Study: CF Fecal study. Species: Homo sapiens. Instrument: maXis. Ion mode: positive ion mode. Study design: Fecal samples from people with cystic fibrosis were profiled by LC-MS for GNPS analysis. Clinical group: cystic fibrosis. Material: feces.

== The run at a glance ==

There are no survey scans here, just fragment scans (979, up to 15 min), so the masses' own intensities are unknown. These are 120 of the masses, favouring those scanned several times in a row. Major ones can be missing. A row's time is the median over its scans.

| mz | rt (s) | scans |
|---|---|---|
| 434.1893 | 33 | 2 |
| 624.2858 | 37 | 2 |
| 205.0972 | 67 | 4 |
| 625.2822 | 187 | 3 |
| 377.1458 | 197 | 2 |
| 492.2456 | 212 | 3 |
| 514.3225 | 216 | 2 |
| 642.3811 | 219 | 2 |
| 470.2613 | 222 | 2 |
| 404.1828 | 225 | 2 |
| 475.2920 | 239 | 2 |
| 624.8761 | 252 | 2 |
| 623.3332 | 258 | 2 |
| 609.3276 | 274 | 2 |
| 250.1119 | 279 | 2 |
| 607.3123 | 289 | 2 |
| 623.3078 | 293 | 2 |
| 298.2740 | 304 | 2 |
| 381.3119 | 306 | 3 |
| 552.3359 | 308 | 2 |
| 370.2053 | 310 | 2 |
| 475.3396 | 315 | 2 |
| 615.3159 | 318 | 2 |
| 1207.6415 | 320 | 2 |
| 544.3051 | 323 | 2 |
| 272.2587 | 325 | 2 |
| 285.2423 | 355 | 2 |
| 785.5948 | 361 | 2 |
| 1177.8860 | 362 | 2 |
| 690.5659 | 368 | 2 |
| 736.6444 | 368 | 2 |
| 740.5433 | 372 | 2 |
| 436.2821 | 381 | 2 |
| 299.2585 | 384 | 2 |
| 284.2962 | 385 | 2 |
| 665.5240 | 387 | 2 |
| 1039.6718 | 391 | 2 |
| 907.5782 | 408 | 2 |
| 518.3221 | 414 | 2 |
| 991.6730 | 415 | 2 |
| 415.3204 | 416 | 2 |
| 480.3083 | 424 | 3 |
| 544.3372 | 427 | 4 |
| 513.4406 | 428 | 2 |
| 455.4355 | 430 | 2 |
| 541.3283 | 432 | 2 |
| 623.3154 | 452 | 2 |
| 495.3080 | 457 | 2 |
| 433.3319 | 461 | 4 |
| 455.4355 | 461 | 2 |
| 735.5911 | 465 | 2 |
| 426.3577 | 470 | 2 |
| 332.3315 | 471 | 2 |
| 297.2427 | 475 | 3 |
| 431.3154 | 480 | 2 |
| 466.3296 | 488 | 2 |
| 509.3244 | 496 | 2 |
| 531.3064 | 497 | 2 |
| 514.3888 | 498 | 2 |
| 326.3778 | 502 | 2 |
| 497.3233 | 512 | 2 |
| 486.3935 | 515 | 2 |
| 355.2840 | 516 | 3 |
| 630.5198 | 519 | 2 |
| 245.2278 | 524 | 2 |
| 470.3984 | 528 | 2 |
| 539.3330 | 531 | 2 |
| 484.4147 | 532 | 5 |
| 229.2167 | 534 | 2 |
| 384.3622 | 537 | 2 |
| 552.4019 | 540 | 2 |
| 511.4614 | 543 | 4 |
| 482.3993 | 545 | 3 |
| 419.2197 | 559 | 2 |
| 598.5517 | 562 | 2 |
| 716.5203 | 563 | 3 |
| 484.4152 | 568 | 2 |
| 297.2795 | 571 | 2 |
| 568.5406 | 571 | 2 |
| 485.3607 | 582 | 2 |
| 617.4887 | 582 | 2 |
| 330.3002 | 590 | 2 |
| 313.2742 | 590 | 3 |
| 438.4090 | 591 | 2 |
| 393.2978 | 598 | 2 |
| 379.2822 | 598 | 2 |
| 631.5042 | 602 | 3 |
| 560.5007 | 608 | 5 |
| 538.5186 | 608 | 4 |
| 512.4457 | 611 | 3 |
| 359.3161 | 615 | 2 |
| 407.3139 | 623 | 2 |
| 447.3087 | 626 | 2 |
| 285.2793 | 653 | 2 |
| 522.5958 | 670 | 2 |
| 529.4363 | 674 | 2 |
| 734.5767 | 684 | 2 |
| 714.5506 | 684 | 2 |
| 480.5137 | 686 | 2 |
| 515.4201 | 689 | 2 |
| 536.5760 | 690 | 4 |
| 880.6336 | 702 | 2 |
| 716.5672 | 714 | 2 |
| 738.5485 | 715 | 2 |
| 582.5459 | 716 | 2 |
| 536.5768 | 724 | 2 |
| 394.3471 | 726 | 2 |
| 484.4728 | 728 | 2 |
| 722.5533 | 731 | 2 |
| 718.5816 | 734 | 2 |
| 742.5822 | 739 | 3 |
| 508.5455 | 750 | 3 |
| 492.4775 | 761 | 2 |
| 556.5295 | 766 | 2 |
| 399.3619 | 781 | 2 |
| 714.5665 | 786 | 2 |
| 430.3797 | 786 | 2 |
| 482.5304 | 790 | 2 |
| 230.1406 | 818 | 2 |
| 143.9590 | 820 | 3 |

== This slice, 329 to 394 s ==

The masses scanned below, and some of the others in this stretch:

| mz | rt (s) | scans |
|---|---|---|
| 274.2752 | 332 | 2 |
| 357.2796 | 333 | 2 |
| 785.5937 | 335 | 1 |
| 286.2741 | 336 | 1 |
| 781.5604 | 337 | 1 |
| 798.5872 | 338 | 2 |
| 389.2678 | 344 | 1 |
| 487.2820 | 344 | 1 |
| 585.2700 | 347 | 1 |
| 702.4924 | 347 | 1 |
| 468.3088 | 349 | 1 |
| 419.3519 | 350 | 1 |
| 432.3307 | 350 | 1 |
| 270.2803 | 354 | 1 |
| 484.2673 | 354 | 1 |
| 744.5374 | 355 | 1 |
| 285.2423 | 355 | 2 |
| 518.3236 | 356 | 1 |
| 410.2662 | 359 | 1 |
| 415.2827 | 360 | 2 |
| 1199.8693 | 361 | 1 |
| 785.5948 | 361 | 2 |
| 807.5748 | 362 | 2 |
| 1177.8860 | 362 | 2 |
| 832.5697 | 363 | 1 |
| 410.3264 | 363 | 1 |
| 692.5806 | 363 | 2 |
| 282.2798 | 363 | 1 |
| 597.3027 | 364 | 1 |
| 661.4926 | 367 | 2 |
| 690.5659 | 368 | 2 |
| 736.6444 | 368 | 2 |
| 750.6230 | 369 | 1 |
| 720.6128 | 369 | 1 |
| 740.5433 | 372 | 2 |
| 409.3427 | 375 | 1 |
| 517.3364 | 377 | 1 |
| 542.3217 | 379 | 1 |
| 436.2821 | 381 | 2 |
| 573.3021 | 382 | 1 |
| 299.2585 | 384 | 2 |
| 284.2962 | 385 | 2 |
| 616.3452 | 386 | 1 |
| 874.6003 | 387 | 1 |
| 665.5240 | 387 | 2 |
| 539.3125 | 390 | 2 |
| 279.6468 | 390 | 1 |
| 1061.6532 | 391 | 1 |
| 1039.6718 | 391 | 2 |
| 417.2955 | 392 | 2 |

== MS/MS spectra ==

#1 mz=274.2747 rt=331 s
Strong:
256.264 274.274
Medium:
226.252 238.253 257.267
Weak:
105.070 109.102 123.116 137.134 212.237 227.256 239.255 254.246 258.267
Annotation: [M+H]+ of C16H35NO2; a weak lead is Lauryldiethanolamine, CCCCCCCCCCCCN(CCO)CCO or something close to it.
Fragment ions:
- 274.274 C16H36NO2+ (precursor)
- 256.264 C16H34NO+ loss of H2O
- 238.253 C16H32N+ loss of 2 H2O
- 226.252 C15H32N+ loss of CH4O2

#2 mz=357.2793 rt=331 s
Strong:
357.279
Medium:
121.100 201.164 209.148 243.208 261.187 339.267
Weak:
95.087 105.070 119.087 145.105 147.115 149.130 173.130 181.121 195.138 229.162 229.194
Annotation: The ion is C24H37O2+.

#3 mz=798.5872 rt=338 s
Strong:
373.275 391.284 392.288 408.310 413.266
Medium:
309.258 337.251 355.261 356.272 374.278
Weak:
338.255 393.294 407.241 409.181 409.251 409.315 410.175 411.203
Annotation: Ion formula probably C48H80NO8+. This ion alone may not settle the call.
Fragment ions:
- 413.266 C26H37O4+
- 411.203 C21H31O8+
- 409.251 C30H33O+
- 409.181 C28H25O3+
- 408.310 C24H42NO4+
- 407.241 C23H35O6+
- 391.284 C24H39O4+
- 373.275 C24H37O3+
- 356.272 C24H36O2+•
- 355.261 C24H35O2+
- 337.251 C24H33O+
- 309.258 C23H33+

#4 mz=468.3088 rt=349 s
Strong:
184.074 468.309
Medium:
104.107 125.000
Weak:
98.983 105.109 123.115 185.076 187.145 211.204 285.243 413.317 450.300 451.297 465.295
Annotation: Lipid: LPC 14:0 (C22H46NO7P, [M+H]+).
Fragment ions:
- 468.309 C22H47NO7P+ (precursor)
- 450.300 C22H45NO6P+ loss of H2O
- 285.243 C17H33O3+
- 184.074 C5H15NO4P+
- 125.000 C2H6O4P+
- 104.107 C5H14NO+

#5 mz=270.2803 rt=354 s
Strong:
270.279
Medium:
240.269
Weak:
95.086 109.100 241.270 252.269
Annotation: Likely formula C17H35NO ([M+H]+, ion C17H36NO+).
Fragment ions:
- 270.279 C17H36NO+ (precursor)
- 252.269 C17H34N+ loss of H2O
- 240.269 C16H34N+ loss of CH2O
- 95.086 C7H11+

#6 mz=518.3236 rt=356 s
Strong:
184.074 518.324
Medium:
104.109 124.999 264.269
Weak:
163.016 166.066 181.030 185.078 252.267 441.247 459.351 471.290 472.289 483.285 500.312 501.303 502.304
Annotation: The ion is C26H49NO7P+.
Fragment ions:
- 518.324 C26H49NO7P+ (precursor)
- 500.312 C26H47NO6P+ loss of H2O
- 264.269 C18H34N+
- 252.267 C17H34N+
- 184.074 C5H15NO4P+
- 124.999 C2H6O4P+

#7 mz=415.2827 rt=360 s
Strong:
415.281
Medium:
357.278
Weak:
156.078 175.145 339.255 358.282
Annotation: Likely formula C24H40O4 ([M+Na]+, ion C24H40NaO4+). Likely class: Steroids and steroid derivatives.
Possible structures for C24H40O4 [M+Na]+ (probability):
- 0.27 Deoxycholic acid, CC(CCC(=O)O)C1CCC2C3CCC4CC(O)CCC4(C)C3CC(O)C12C
- 0.04 Hyodeoxycholic acid, CC(CCC(=O)O)C1CCC2C3CC(O)C4CC(O)CCC4(C)C3CCC12C
- 0.69 something else
Fragment ions:
- 415.281 C24H40NaO4+ (precursor)
- 339.255 C20H35O4+ loss of C4H5Na

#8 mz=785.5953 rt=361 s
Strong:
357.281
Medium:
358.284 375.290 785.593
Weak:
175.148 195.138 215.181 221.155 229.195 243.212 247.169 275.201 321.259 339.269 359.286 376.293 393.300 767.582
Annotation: Comes out with scan 7, and the two masses fit one molecule, C24H40O4, as [M+Na]+ there and [2M+H]+ here. The ion is then C48H81O8+.
Fragment ions:
- 785.593 C48H81O8+ (precursor)
- 375.290 C24H39O3+
- 357.281 C24H37O2+
- 339.269 C24H35O+
- 215.181 C16H23+

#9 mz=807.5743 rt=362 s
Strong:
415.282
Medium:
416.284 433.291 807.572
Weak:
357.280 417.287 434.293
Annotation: Appears at about the same time as scan 7, and together they fit one molecule, C24H40O4, as [M+Na]+ there and [2M+Na]+ here. The ion is then C48H80NaO8+.
Fragment ions:
- 807.572 C48H80NaO8+ (precursor)
- 357.280 C24H37O2+

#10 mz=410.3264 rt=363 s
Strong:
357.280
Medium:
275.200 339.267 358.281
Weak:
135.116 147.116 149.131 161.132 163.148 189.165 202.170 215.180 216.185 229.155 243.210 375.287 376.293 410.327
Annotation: Elutes with scan 7, and the two masses fit one molecule, C24H40O4, as [M+Na]+ there and [M+NH4]+ here. [M+NH4]+ of C24H40O4. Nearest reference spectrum Deoxycholic acid, CC(CCC(=O)O)C1CCC2C3CCC4CC(O)CCC4(C)C3CC(O)C12C; the fit is partial, so an isomer is as likely. The spectrum does not separate it from ChenoDeoxyCholic acid (CC(CCC(=O)O)C1CCC2C3C(O)CC4CC(O)CCC4(C)C3CCC12C).
Fragment ions:
- 410.327 C24H44NO4+ (precursor)
- 375.287 C24H39O3+ loss of H2O + NH3
- 357.280 C24H37O2+ loss of 2 H2O + NH3
- 339.267 C24H35O+
- 215.180 C16H23+
- 189.165 C14H21+
- 163.148 C12H19+
- 161.132 C12H17+
- 147.116 C11H15+
- 135.116 C10H15+

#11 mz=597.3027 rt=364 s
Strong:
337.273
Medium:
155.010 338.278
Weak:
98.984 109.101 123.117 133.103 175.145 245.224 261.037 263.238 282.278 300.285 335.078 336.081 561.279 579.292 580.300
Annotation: A weak lead: LPI 18:2, C27H49O12P, [M+H]+.
Fragment ions:
- 579.292 C27H48O11P+ loss of H2O
- 561.279 C27H46O10P+ loss of 2 H2O
- 337.273 C21H37O3+
- 263.238 C18H31O+
- 261.037 C6H14O9P+
- 155.010 C3H8O5P+
- 123.117 C9H15+
- 109.101 C8H13+
- 98.984 H4O4P+

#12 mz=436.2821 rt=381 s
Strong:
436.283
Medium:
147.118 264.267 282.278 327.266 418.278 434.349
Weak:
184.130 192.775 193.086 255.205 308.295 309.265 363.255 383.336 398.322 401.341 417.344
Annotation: Ion formula probably C21H43NO6P+. This scan alone may not settle the call.
Fragment ions:
- 436.283 C21H43NO6P+ (precursor)
- 308.295 C20H38NO+
- 282.278 C18H36NO+
- 264.267 C18H34N+
- 193.086 C11H13O3+
- 147.118 C11H15+

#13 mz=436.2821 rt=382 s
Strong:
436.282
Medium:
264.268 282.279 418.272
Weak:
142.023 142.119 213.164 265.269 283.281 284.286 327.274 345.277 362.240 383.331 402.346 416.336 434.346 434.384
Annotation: Ion formula probably C21H43NO6P+.

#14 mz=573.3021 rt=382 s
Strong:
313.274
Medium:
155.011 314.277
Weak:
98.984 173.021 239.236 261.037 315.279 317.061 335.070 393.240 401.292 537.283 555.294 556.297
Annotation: Likely the lipid LPI 16:0 (C25H49O12P, [M+H]+).
Fragment ions:
- 555.294 C25H48O11P+ loss of H2O
- 537.283 C25H46O10P+ loss of 2 H2O
- 393.240 C19H38O6P+
- 313.274 C19H37O3+
- 155.011 C3H8O5P+
- 98.984 H4O4P+

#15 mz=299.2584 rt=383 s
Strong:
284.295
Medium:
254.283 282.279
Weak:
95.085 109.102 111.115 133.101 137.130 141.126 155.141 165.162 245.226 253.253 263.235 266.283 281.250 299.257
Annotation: Ion formula probably C18H35O3+. This scan alone may not settle the call. Some main peaks are unassigned, so the spectrum may be mixed.

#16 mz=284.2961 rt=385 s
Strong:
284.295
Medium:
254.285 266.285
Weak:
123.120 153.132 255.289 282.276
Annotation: Likely formula C18H37NO ([M+H]+, ion C18H38NO+).
Fragment ions:
- 284.295 C18H38NO+ (precursor)
- 266.285 C18H36N+ loss of H2O
- 254.285 C17H36N+ loss of CH2O

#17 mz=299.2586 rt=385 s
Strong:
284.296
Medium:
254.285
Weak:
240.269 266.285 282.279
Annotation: The ion is C18H35O3+. This scan alone may not settle the call. Some main peaks are unassigned, so the spectrum may be mixed.

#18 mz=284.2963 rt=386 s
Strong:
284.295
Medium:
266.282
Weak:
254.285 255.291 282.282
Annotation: Ion formula probably C18H38NO+. Possibly formed in the source.

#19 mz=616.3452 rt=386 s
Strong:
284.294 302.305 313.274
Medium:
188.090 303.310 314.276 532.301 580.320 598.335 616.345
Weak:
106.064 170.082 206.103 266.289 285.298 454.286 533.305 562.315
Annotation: Likely formula C27H54NO12P ([M+H]+, ion C27H55NO12P+). Likely class: Glycerophospholipids. This scan alone may not settle the call.
Possible structures for C27H54NO12P [M+H]+ (probability):
- 0.28 CCCCCCCCCCCCCCCC(=O)OCC(O)COP(=O)(O)OCCNCC1(O)OCC(O)C(O)C1O
- 0.09 CCCCCCCCCCCCCCCC(=O)OC(CO)COP(=O)(O)OCCNCC1(O)OCC(O)C(O)C1O
- 0.63 something else
Fragment ions:
- 616.345 C27H55NO12P+ (precursor)
- 598.335 C27H53NO11P+ loss of H2O
- 562.315 C27H49NO9P+ loss of 3 H2O
- 533.305 C23H50O11P+ loss of C4H5NO
- 313.274 C19H37O3+
- 302.305 C18H40NO2+
- 284.294 C18H38NO+
- 206.103 C8H16NO5+
- 170.082 C8H12NO3+
- 106.064 C7H8N+

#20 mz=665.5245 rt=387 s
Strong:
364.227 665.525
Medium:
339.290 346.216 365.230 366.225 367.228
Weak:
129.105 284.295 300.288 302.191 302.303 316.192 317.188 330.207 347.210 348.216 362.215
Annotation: Tentative formulas, best first: C35H74N2O7P+, score 0.20. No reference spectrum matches.

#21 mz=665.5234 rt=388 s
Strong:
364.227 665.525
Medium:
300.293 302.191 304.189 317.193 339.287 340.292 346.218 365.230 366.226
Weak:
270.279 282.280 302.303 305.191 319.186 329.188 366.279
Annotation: Tentative formulas, best first: C35H74N2O7P+, score 0.20. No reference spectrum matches.

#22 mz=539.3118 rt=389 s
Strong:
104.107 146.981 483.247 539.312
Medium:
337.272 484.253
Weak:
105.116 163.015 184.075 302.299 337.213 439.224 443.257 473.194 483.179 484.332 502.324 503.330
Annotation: Precursor loses C4H8 to 483.247. Fragments with one fitting formula: 104.107 C5H14NO+. Commonly read as 104.107 (choline), though other structures fit. Formula: undetermined. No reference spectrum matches.

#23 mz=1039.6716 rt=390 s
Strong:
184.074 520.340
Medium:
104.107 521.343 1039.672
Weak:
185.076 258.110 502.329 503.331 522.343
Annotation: Ion formula probably C52H101N2O14P2+.

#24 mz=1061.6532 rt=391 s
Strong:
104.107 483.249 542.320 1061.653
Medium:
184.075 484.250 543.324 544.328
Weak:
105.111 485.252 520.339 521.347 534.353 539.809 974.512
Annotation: Ion formula probably C52H100N2NaO14P2+. Likely class: Glycerophospholipids.
Fragment ions:
- 1061.653 C52H100N2NaO14P2+ (precursor)
- 104.107 C5H14NO+

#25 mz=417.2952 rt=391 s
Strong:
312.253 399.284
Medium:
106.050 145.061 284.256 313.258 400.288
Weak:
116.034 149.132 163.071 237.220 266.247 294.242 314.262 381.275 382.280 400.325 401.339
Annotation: Likely formula C21H40N2O6 ([M+H]+, ion C21H41N2O6+). Likely class: Carboxylic acids and derivatives.
Possible structures for C21H40N2O6 [M+H]+ (probability):
- 0.20 CCCCCCCCCCCCCC(O)CC(=O)NCC(=O)NC(CO)C(=O)O (in silico)
- 0.04 CC(C)CCCCCCCCCCC(O)CC(=O)NCC(=O)NC(CO)C(=O)O (in silico)
- 0.76 something else
Fragment ions:
- 399.284 C21H39N2O5+ loss of H2O
- 381.275 C21H37N2O4+ loss of 2 H2O
- 312.253 C18H34NO3+
- 294.242 C18H32NO2+
- 266.247 C17H32NO+
- 237.220 C16H29O+
- 163.071 C5H11N2O4+
- 149.132 C11H17+
- 145.061 C5H9N2O3+
- 116.034 C4H6NO3+
- 106.050 C3H8NO3+

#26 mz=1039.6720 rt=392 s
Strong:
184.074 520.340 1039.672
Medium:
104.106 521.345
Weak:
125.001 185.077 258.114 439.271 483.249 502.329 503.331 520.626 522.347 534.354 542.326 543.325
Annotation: Ion formula probably C52H101N2O14P2+.

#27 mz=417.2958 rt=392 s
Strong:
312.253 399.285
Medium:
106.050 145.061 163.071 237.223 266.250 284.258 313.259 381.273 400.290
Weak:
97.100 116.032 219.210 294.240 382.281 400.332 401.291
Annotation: Likely formula C21H40N2O6 ([M+H]+, ion C21H41N2O6+).
Possible structures for C21H40N2O6 [M+H]+ (probability):
- 0.20 CCCCCCCCCCCCCC(O)CC(=O)NCC(=O)NC(CO)C(=O)O (in silico)
- 0.04 CC(C)CCCCCCCCCCC(O)CC(=O)NCC(=O)NC(CO)C(=O)O (in silico)
- 0.76 something else
Fragment ions:
- 399.285 C21H39N2O5+ loss of H2O
- 381.273 C21H37N2O4+ loss of 2 H2O
- 312.253 C18H34NO3+
- 284.258 C17H34NO2+
- 237.223 C16H29O+
- 219.210 C16H27+
- 163.071 C5H11N2O4+
- 145.061 C5H9N2O3+
- 106.050 C3H8NO3+
- 97.100 C7H13+

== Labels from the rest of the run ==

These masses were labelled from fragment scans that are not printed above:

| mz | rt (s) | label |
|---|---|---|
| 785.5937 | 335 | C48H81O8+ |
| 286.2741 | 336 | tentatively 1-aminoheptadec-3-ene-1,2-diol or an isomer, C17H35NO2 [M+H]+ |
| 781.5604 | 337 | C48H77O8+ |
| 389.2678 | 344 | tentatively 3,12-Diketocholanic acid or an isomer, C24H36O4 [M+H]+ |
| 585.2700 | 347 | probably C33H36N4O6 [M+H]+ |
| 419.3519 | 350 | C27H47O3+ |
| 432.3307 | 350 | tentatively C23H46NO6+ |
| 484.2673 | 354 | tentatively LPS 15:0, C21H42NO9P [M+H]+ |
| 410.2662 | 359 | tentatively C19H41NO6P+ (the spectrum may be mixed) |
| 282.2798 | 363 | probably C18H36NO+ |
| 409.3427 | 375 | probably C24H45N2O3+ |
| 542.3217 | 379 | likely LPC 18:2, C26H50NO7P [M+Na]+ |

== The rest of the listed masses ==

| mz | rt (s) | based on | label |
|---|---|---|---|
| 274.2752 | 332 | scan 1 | tentatively Lauryldiethanolamine or an isomer, C16H35NO2 [M+H]+, usually a lab contaminant |
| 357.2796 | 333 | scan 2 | probably C24H37O2+ |
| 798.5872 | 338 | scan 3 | tentatively C48H80NO8+ |
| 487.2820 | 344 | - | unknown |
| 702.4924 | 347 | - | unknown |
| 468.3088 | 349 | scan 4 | LPC 14:0, C22H46NO7P [M+H]+ |
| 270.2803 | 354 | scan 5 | probably C17H35NO [M+H]+ |
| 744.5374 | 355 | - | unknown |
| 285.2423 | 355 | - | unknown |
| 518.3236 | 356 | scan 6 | C26H49NO7P+ |
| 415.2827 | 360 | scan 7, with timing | probably [M+Na]+ of the molecule that gives 410.3264 (tentatively Deoxycholic acid or an isomer) |
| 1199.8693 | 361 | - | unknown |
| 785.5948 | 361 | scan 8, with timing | probably [2M+H]+ of the molecule that gives 410.3264 (tentatively Deoxycholic acid or an isomer) |
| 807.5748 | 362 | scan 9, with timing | probably [2M+Na]+ of the molecule that gives 410.3264 (tentatively Deoxycholic acid or an isomer) |
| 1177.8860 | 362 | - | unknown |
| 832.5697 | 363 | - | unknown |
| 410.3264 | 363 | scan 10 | tentatively Deoxycholic acid or an isomer, C24H40O4 [M+NH4]+ |
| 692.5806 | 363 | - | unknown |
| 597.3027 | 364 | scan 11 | tentatively LPI 18:2, C27H49O12P [M+H]+ |
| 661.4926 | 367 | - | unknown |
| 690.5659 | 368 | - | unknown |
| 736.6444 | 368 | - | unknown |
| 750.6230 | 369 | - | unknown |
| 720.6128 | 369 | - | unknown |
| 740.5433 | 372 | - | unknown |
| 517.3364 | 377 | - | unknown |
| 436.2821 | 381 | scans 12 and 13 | tentatively C21H43NO6P+ |
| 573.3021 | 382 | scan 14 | likely LPI 16:0, C25H49O12P [M+H]+ |
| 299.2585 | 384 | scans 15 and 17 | tentatively C18H35O3+ (the spectrum may be mixed) |
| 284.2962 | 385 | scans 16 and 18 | probably C18H37NO [M+H]+ |
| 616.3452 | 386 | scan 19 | probably C27H54NO12P [M+H]+ |
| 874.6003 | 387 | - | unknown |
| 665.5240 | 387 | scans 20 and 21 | unknown |
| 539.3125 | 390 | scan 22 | unknown |
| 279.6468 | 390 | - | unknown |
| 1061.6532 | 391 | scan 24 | tentatively C52H100N2NaO14P2+ |
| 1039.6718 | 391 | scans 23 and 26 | tentatively C52H101N2O14P2+ |
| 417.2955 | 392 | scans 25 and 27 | probably C21H40N2O6 [M+H]+ |

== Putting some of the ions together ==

- At 363 s, 4 masses probably come from one molecule, tentatively Deoxycholic acid or an isomer (C24H40O4): 410.3264 [M+NH4]+, 415.2827 [M+Na]+, 785.5948 [2M+H]+ and 807.5748 [2M+Na]+.